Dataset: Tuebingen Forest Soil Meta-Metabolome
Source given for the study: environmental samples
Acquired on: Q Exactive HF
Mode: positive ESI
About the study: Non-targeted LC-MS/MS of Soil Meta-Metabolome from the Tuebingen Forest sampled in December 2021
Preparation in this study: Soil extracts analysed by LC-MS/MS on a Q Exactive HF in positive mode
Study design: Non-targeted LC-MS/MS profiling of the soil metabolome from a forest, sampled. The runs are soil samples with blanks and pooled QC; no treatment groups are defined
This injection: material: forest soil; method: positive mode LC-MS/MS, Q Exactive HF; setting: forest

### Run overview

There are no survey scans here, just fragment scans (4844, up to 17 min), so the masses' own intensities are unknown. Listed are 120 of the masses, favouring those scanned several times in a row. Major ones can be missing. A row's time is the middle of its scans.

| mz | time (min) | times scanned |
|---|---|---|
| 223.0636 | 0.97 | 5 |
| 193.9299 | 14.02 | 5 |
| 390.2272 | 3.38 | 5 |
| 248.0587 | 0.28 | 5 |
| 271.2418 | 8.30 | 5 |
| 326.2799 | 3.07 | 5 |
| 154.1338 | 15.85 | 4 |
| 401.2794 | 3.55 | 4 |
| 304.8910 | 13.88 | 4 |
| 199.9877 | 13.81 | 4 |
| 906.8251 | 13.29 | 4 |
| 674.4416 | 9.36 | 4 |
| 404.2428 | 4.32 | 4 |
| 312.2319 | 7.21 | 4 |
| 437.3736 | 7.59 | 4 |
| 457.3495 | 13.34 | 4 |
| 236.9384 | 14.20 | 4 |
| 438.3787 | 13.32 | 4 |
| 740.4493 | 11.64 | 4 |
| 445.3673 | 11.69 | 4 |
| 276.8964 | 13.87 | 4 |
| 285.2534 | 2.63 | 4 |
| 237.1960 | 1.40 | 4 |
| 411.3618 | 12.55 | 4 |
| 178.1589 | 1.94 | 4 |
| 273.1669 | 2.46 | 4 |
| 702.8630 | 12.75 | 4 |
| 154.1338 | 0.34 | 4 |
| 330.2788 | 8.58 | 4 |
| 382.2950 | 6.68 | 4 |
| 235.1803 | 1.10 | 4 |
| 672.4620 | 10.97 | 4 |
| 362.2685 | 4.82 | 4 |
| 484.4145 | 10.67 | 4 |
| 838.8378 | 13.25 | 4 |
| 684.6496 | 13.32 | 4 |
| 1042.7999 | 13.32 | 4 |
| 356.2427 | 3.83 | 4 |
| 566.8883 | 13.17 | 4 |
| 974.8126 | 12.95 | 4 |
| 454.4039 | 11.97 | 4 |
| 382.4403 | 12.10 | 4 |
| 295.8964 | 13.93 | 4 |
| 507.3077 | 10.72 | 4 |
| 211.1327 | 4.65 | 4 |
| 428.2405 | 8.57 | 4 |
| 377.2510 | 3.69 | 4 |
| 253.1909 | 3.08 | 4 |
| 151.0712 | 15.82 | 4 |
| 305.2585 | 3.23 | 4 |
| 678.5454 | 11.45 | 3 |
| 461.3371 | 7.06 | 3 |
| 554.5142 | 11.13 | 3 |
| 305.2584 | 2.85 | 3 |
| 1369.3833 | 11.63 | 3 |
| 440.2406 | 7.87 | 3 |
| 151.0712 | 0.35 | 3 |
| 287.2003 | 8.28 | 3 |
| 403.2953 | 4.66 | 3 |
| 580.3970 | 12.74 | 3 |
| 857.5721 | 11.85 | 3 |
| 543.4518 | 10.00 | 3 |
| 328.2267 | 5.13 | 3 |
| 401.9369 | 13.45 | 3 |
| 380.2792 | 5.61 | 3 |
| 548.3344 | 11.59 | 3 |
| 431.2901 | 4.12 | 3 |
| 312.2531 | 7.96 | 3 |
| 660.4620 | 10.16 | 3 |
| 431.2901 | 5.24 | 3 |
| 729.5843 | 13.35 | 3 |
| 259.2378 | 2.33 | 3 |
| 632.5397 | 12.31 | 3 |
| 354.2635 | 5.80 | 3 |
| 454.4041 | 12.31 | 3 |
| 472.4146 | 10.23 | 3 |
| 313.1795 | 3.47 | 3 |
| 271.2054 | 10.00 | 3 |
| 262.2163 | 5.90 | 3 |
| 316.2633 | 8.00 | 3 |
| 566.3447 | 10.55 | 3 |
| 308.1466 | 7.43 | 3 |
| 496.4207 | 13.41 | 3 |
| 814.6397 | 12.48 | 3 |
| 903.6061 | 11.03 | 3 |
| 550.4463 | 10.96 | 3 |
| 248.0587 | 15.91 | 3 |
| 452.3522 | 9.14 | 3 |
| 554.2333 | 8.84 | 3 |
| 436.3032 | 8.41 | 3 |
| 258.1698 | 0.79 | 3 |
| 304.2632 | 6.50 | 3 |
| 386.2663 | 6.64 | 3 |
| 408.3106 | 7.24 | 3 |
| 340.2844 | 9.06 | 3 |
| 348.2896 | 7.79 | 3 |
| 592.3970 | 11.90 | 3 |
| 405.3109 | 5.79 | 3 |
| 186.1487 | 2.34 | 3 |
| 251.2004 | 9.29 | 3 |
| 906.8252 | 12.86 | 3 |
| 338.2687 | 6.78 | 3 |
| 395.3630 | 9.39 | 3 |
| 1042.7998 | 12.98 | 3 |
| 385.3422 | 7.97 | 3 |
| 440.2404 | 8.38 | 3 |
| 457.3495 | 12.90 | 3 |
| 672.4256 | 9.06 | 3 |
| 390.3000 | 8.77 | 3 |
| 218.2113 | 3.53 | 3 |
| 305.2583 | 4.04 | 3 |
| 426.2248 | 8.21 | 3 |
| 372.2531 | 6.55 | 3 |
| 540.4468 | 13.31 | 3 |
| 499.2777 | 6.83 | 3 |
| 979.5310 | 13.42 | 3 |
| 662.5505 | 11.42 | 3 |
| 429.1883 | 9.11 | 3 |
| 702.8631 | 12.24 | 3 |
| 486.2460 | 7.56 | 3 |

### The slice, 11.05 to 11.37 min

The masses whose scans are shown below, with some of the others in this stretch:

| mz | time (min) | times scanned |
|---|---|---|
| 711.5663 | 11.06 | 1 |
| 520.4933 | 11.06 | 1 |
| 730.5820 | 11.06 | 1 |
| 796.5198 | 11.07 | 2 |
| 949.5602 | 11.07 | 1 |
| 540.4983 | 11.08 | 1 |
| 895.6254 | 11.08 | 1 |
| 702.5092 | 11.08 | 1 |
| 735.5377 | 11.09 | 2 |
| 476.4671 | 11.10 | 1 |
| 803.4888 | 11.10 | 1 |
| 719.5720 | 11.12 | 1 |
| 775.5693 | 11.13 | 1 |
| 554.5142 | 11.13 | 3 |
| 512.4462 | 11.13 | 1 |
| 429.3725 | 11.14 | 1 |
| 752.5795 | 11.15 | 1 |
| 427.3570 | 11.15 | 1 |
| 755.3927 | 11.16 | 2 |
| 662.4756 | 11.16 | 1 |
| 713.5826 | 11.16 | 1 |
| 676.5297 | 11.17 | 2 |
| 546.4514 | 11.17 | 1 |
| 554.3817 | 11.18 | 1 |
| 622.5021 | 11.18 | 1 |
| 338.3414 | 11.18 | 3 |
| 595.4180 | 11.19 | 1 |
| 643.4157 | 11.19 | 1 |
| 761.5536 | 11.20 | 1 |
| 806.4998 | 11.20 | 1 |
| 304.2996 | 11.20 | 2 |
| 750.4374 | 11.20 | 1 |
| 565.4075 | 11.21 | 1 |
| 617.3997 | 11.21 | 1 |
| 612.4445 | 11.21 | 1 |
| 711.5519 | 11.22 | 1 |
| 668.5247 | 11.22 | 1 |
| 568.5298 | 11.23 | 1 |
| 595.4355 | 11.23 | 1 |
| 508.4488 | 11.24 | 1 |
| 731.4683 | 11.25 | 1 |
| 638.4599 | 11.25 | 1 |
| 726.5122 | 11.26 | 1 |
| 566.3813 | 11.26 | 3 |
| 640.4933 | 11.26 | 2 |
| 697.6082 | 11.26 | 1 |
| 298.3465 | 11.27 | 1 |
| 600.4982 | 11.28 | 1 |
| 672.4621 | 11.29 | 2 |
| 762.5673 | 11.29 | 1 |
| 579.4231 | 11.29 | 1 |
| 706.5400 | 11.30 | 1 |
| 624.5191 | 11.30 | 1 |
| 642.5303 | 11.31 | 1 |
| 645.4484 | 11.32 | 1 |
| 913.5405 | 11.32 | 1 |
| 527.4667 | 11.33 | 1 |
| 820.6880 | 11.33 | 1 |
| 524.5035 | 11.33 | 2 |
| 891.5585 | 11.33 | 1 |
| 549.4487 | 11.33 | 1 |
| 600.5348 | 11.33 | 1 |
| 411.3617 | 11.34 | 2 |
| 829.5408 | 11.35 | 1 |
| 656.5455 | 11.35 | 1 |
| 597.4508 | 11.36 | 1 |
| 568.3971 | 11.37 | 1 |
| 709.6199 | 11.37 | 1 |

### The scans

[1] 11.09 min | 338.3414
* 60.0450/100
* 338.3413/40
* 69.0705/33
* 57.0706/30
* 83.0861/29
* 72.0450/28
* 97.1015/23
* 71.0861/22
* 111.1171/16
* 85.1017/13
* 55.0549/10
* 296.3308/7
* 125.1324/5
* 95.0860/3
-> Ion C22H44NO+, likely [M+H]+ of C22H43NO; structure open. (p = 0.90).
Structure candidates for C22H43NO [M+H]+, most likely first:
- N-[(E,7R,11R)-3,7,11,15-tetramethylhexadec-2-enyl]acetamide, CC(=O)NCC=C(C)CCCC(C)CCCC(C)CCCC(C)C, p=0.28
- CCCCCCCCC=CCCCCCCCCCCNC(C)=O (in silico), p=0.08
- not listed, p=0.64
Peaks:
- 55.0549: C4H7+
- 57.0706: C4H9+
- 60.0450: C2H6NO+
- 69.0705: C5H9+
- 71.0861: C5H11+
- 72.0450: C3H6NO+
- 83.0861: C6H11+
- 85.1017: C6H13+
- 97.1015: C7H13+
- 111.1171: C8H15+
- 125.1324: C9H17+
- 296.3308: C20H42N+ (loss of C2H2O)
- 338.3413: C22H44NO+ (precursor)

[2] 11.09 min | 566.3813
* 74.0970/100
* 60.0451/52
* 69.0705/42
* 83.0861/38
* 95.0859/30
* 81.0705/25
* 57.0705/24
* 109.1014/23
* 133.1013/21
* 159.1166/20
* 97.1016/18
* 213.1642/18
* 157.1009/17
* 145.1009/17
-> Small ions: 157.1009 C12H13+, 109.1014 C8H13+, 97.1016 C7H13+, 95.0859 C7H11+.

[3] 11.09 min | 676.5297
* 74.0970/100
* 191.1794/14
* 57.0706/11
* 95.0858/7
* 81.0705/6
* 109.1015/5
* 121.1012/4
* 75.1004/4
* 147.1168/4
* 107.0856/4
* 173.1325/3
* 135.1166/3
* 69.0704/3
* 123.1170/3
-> Best ion formula, uncertain: C44H70NO4+. (p = 0.53).
Peaks:
- 57.0706: C4H9+
- 81.0705: C6H9+
- 95.0858: C7H11+
- 109.1015: C8H13+
- 191.1794: C14H23+

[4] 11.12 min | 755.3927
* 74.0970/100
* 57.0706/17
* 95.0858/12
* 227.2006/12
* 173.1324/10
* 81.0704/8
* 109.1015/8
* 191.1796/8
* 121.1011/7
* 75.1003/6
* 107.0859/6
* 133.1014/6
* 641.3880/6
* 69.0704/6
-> Small ions: 109.1015 C8H13+, 107.0859 C8H11+, 95.0858 C7H11+.

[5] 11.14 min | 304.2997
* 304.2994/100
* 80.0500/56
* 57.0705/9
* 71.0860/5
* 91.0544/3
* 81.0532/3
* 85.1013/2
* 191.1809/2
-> [M]+ of C21H38N; a weak lead is Benzododecinium, CCCCCCCCCCCC[N+](C)(C)Cc1ccccc1 or something close to it. (p = 0.65).
Peaks:
- 57.0705: C4H9+
- 71.0860: C5H11+
- 80.0500: C5H6N+
- 91.0544: C7H7+
- 304.2994: C21H38N+ (precursor)

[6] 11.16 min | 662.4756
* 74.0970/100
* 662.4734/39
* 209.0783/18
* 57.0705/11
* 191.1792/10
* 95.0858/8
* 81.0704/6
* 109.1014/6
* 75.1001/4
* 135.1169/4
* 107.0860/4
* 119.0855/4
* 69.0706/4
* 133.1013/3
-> Ion formula C40H65NNaO5+; adduct and structure open. Another ion of the same compound would help confirm this. (p = 0.96).
Peaks:
- 57.0705: C4H9+
- 74.0970: C4H12N+
- 81.0704: C6H9+
- 95.0858: C7H11+
- 107.0860: C8H11+
- 109.1014: C8H13+
- 119.0855: C9H11+
- 191.1792: C14H23+
- 209.0783: C9H14NaO4+
- 662.4734: C40H65NNaO5+ (precursor)

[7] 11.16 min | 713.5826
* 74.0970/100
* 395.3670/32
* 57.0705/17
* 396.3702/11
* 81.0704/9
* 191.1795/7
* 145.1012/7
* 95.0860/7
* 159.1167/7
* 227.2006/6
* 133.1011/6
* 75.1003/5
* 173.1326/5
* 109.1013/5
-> Small ions: 95.0860 C7H11+, 81.0704 C6H9+.

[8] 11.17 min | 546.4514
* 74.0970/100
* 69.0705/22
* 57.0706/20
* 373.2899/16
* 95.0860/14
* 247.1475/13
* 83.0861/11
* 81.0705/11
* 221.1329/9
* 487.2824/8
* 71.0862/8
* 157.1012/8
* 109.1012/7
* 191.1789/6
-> Ion formula C34H60NO4+; adduct and structure open. (p = 0.99).
Peaks:
- 57.0706: C4H9+
- 69.0705: C5H9+
- 71.0862: C5H11+
- 81.0705: C6H9+
- 83.0861: C6H11+
- 95.0860: C7H11+
- 109.1012: C8H13+
- 157.1012: C12H13+
- 191.1789: C14H23+
- 221.1329: C17H17+
- 247.1475: C19H19+

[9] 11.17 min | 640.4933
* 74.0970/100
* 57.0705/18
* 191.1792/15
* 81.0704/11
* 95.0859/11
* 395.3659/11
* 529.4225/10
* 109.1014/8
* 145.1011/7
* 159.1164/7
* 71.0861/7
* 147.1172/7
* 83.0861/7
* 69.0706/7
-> Ion formula C40H66NO5+; adduct and structure open. (p = 0.98).
Peaks:
- 57.0705: C4H9+
- 69.0706: C5H9+
- 71.0861: C5H11+
- 81.0704: C6H9+
- 83.0861: C6H11+
- 95.0859: C7H11+
- 109.1014: C8H13+
- 191.1792: C14H23+

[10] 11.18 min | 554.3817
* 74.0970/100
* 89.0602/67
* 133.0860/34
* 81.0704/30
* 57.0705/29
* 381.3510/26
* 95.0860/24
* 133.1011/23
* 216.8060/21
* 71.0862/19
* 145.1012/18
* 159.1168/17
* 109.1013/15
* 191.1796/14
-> Small ions: 109.1013 C8H13+, 95.0860 C7H11+, 89.0602 C4H9O2+. Often a marker: 89.0602 (polyethylene glycol unit); isomers are possible.

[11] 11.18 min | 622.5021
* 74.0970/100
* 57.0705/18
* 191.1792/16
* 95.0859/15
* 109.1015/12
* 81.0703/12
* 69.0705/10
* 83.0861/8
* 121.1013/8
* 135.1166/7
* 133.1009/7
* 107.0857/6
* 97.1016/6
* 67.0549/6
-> Best ion formula, uncertain: C37H68NO6+. (p = 0.65).
Peaks:
- 57.0705: C4H9+
- 67.0549: C5H7+
- 69.0705: C5H9+
- 81.0703: C6H9+
- 83.0861: C6H11+
- 95.0859: C7H11+
- 97.1016: C7H13+
- 107.0857: C8H11+
- 109.1015: C8H13+
- 191.1792: C14H23+

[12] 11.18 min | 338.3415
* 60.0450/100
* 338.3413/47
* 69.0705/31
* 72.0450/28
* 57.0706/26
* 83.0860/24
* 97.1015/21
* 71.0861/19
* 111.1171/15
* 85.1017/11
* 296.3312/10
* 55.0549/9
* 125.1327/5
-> Ion C22H44NO+, likely [M+H]+ of C22H43NO; structure open. (p = 0.90).
Structure candidates for C22H43NO [M+H]+, most likely first:
- N-[(E,7R,11R)-3,7,11,15-tetramethylhexadec-2-enyl]acetamide, CC(=O)NCC=C(C)CCCC(C)CCCC(C)CCCC(C)C, p=0.28
- CCCCCCCCC=CCCCCCCCCCCNC(C)=O (in silico), p=0.08
- not listed, p=0.64
Peaks:
- 55.0549: C4H7+
- 57.0706: C4H9+
- 60.0450: C2H6NO+
- 69.0705: C5H9+
- 71.0861: C5H11+
- 72.0450: C3H6NO+
- 83.0860: C6H11+
- 85.1017: C6H13+
- 97.1015: C7H13+
- 111.1171: C8H15+
- 125.1327: C9H17+
- 296.3312: C20H42N+ (loss of C2H2O)
- 338.3413: C22H44NO+ (precursor)

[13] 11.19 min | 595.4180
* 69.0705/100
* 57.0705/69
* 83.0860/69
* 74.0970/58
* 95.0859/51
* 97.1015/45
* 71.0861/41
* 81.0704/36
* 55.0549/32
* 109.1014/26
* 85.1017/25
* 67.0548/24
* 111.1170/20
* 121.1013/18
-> Small ions: 111.1170 C8H15+, 109.1014 C8H13+, 97.1015 C7H13+, 95.0859 C7H11+, 85.1017 C6H13+, 83.0860 C6H11+, 81.0704 C6H9+.

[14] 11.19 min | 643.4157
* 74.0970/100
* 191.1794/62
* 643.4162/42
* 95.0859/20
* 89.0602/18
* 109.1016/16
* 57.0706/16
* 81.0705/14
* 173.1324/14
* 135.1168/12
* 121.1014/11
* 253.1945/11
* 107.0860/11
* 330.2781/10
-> Small ions: 109.1016 C8H13+, 107.0860 C8H11+, 95.0859 C7H11+.

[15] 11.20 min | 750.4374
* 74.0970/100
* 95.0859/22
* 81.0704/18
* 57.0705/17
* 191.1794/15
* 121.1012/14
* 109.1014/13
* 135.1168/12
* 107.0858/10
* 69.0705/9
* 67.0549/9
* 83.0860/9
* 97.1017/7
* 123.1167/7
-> Small ions: 109.1014 C8H13+, 107.0858 C8H11+, 95.0859 C7H11+.

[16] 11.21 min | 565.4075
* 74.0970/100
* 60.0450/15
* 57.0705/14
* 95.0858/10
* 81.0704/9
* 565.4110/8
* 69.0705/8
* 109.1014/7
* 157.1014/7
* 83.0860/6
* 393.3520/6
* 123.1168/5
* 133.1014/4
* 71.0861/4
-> Small ions: 157.1014 C12H13+, 109.1014 C8H13+, 95.0858 C7H11+, 83.0860 C6H11+, 81.0704 C6H9+.

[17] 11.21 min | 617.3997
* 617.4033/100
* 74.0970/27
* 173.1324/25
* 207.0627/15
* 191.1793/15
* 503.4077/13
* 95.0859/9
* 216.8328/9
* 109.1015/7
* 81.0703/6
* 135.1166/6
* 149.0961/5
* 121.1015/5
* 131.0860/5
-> Small ions: 149.0961 C10H13O+, 109.1015 C8H13+, 95.0859 C7H11+, 81.0703 C6H9+.

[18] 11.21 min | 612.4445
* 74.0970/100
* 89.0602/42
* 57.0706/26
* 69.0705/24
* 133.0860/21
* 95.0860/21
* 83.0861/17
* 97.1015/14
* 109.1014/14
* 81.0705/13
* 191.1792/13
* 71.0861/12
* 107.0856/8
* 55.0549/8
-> Small ions: 109.1014 C8H13+, 107.0856 C8H11+, 97.1015 C7H13+, 95.0860 C7H11+, 89.0602 C4H9O2+. Often a marker: 89.0602 (polyethylene glycol unit); isomers are possible.

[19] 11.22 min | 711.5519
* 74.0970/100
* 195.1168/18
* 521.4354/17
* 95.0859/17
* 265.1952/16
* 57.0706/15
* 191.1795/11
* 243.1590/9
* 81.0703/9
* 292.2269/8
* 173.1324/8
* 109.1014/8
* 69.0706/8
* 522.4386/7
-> Small ions: 109.1014 C8H13+, 95.0859 C7H11+, 81.0703 C6H9+.

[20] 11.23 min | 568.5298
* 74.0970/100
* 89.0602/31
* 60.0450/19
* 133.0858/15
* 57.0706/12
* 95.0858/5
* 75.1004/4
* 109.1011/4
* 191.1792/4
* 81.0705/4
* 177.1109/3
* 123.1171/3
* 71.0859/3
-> Best ion formula, uncertain: C35H70NO4+. (p = 0.87).
Peaks:
- 57.0706: C4H9+
- 95.0858: C7H11+
- 109.1011: C8H13+

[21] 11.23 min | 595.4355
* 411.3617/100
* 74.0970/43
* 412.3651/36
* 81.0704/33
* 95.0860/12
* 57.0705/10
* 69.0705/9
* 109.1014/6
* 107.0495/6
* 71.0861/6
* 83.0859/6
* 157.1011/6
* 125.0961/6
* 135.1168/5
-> Small ions: 157.1011 C12H13+, 125.0961 C8H13O+, 109.1014 C8H13+, 107.0495 C7H7O+, 95.0860 C7H11+, 83.0859 C6H11+.

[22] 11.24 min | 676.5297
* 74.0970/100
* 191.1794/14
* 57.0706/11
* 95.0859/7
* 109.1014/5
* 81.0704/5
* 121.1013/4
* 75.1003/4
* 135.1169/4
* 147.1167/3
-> Best ion formula, uncertain: C44H70NO4+. (p = 0.53).
Peaks:
- 57.0706: C4H9+
- 81.0704: C6H9+
- 95.0859: C7H11+
- 109.1014: C8H13+
- 191.1794: C14H23+

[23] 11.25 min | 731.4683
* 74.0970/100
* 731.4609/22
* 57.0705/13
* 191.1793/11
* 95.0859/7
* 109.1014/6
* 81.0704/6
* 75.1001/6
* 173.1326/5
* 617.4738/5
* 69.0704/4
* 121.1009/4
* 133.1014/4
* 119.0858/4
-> Small ions: 109.1014 C8H13+, 95.0859 C7H11+.

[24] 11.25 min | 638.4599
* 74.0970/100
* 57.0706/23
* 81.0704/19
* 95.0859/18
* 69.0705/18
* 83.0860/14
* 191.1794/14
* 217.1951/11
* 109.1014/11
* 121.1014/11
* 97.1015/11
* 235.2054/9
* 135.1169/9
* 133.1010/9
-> Small ions: 109.1014 C8H13+, 97.1015 C7H13+, 95.0859 C7H11+, 83.0860 C6H11+.

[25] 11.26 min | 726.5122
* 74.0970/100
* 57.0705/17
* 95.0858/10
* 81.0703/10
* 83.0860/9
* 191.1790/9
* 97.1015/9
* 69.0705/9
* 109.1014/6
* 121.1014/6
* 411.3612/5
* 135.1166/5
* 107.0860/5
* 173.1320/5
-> Small ions: 109.1014 C8H13+, 97.1015 C7H13+, 95.0858 C7H11+, 81.0703 C6H9+.

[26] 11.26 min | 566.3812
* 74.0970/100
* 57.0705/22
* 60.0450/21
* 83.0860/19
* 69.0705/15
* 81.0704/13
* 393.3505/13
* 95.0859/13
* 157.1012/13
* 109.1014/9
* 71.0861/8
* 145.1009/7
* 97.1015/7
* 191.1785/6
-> Small ions: 157.1012 C12H13+, 109.1014 C8H13+, 97.1015 C7H13+, 95.0859 C7H11+, 83.0860 C6H11+.

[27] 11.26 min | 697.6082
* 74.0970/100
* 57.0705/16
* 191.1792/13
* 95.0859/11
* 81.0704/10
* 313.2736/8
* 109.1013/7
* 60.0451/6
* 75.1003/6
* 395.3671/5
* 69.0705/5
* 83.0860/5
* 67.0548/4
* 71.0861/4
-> Small ions: 109.1013 C8H13+, 95.0859 C7H11+.

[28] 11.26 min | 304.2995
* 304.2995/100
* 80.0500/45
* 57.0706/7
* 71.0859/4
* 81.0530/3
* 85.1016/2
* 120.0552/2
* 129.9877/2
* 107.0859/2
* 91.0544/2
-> [M]+ of C21H38N; a weak lead is Benzododecinium, CCCCCCCCCCCC[N+](C)(C)Cc1ccccc1 or something close to it. (p = 0.64).
Peaks:
- 57.0706: C4H9+
- 71.0859: C5H11+
- 80.0500: C5H6N+
- 85.1016: C6H13+
- 304.2995: C21H38N+ (precursor)

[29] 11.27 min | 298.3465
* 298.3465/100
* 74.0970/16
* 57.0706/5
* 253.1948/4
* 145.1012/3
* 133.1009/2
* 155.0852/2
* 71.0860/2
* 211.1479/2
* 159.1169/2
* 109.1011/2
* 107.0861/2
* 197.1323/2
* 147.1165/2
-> Ion formula C20H44N+; adduct and structure open. (p = 0.96). Likely class: Organonitrogen compounds.
Peaks:
- 57.0706: C4H9+
- 71.0860: C5H11+
- 74.0970: C4H12N+
- 298.3465: C20H44N+ (precursor)

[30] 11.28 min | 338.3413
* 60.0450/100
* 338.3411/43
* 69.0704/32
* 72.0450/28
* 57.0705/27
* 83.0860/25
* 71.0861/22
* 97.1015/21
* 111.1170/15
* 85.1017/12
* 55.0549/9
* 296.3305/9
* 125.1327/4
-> Ion C22H44NO+, likely [M+H]+ of C22H43NO; structure open. (p = 0.90).
Structure candidates for C22H43NO [M+H]+, most likely first:
- N-[(E,7R,11R)-3,7,11,15-tetramethylhexadec-2-enyl]acetamide, CC(=O)NCC=C(C)CCCC(C)CCCC(C)CCCC(C)C, p=0.28
- CCCCCCCCC=CCCCCCCCCCCNC(C)=O (in silico), p=0.08
- not listed, p=0.64
Peaks:
- 55.0549: C4H7+
- 57.0705: C4H9+
- 60.0450: C2H6NO+
- 69.0704: C5H9+
- 71.0861: C5H11+
- 72.0450: C3H6NO+
- 83.0860: C6H11+
- 85.1017: C6H13+
- 97.1015: C7H13+
- 111.1170: C8H15+
- 125.1327: C9H17+
- 296.3305: C20H42N+ (loss of C2H2O)
- 338.3411: C22H44NO+ (precursor)

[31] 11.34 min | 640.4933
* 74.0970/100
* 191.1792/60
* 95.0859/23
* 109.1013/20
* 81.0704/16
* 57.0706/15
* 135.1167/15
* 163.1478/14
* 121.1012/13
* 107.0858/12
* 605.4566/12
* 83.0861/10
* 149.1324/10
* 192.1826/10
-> Ion formula C40H66NO5+; adduct and structure open. (p = 0.98).
Peaks:
- 57.0706: C4H9+
- 81.0704: C6H9+
- 83.0861: C6H11+
- 95.0859: C7H11+
- 107.0858: C8H11+
- 109.1013: C8H13+
- 149.1324: C11H17+
- 163.1478: C12H19+
- 191.1792: C14H23+
- 605.4566: C40H61O4+ (loss of H2O + NH3)

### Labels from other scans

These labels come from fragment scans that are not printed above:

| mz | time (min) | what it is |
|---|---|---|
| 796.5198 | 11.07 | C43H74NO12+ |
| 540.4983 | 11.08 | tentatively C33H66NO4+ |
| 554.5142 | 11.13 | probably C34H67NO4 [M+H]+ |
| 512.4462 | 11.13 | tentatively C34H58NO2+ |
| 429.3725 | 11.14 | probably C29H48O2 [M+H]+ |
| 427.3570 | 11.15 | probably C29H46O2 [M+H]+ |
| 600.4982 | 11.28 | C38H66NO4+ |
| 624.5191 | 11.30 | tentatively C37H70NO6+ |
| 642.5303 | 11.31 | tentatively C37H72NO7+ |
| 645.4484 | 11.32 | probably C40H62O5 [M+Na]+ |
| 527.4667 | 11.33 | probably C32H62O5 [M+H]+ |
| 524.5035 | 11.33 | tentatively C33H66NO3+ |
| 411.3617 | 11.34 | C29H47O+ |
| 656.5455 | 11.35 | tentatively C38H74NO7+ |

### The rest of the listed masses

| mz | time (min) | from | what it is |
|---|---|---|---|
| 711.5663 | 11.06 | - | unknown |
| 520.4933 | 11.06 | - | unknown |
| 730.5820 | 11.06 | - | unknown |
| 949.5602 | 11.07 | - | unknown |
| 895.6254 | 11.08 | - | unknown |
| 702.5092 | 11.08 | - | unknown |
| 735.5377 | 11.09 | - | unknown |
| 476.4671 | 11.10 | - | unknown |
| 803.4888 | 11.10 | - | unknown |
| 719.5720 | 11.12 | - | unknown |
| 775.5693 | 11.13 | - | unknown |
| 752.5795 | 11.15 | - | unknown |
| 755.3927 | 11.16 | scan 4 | unknown |
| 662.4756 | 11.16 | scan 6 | probably C40H65NNaO5+ |
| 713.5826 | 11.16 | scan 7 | unknown |
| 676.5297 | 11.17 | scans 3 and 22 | tentatively C44H70NO4+ |
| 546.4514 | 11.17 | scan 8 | C34H60NO4+ |
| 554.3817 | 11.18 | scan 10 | unknown |
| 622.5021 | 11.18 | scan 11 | tentatively C37H68NO6+ |
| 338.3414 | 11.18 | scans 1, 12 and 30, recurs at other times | probably C22H43NO [M+H]+ (perhaps background, or a peak's tail) |
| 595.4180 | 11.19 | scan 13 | unknown |
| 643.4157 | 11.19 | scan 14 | unknown |
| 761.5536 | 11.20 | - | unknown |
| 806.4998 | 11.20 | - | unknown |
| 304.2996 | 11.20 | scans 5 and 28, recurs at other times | tentatively Benzododecinium or an isomer, C21H38N [M]+, usually a lab contaminant (perhaps background, or a peak's tail) |
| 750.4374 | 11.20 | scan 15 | unknown |
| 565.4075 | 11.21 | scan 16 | unknown |
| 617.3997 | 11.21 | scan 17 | unknown |
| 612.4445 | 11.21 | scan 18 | unknown |
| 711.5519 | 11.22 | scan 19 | unknown |
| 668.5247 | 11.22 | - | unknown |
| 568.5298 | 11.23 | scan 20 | tentatively C35H70NO4+ |
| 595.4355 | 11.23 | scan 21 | unknown |
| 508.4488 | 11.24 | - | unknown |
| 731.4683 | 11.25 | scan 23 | unknown |
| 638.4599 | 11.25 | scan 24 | unknown |
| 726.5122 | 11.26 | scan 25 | unknown |
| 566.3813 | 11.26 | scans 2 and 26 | unknown |
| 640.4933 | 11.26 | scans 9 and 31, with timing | probably [M+NH4]+ of the molecule that gives 645.4484 (C40H62O5) |
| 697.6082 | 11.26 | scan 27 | unknown |
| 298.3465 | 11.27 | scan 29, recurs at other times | C20H44N+ (perhaps background, or a peak's tail) |
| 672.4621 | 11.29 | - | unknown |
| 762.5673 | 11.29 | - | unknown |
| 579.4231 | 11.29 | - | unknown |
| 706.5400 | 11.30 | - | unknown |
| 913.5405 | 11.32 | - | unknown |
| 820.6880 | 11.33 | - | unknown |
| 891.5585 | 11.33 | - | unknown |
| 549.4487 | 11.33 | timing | probably [M+Na]+ of the molecule that gives 527.4667 (C32H62O5) |
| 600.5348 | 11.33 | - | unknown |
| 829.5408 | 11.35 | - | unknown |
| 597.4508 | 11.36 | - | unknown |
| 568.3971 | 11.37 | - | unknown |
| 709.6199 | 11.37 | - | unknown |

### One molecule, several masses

- At 11.32 min, 2 masses probably come from one molecule, C40H62O5: 645.4484 [M+Na]+ and 640.4933 [M+NH4]+.
- At 11.33 min, 2 masses probably come from one molecule, C32H62O5: 527.4667 [M+H]+ and 549.4487 [M+Na]+.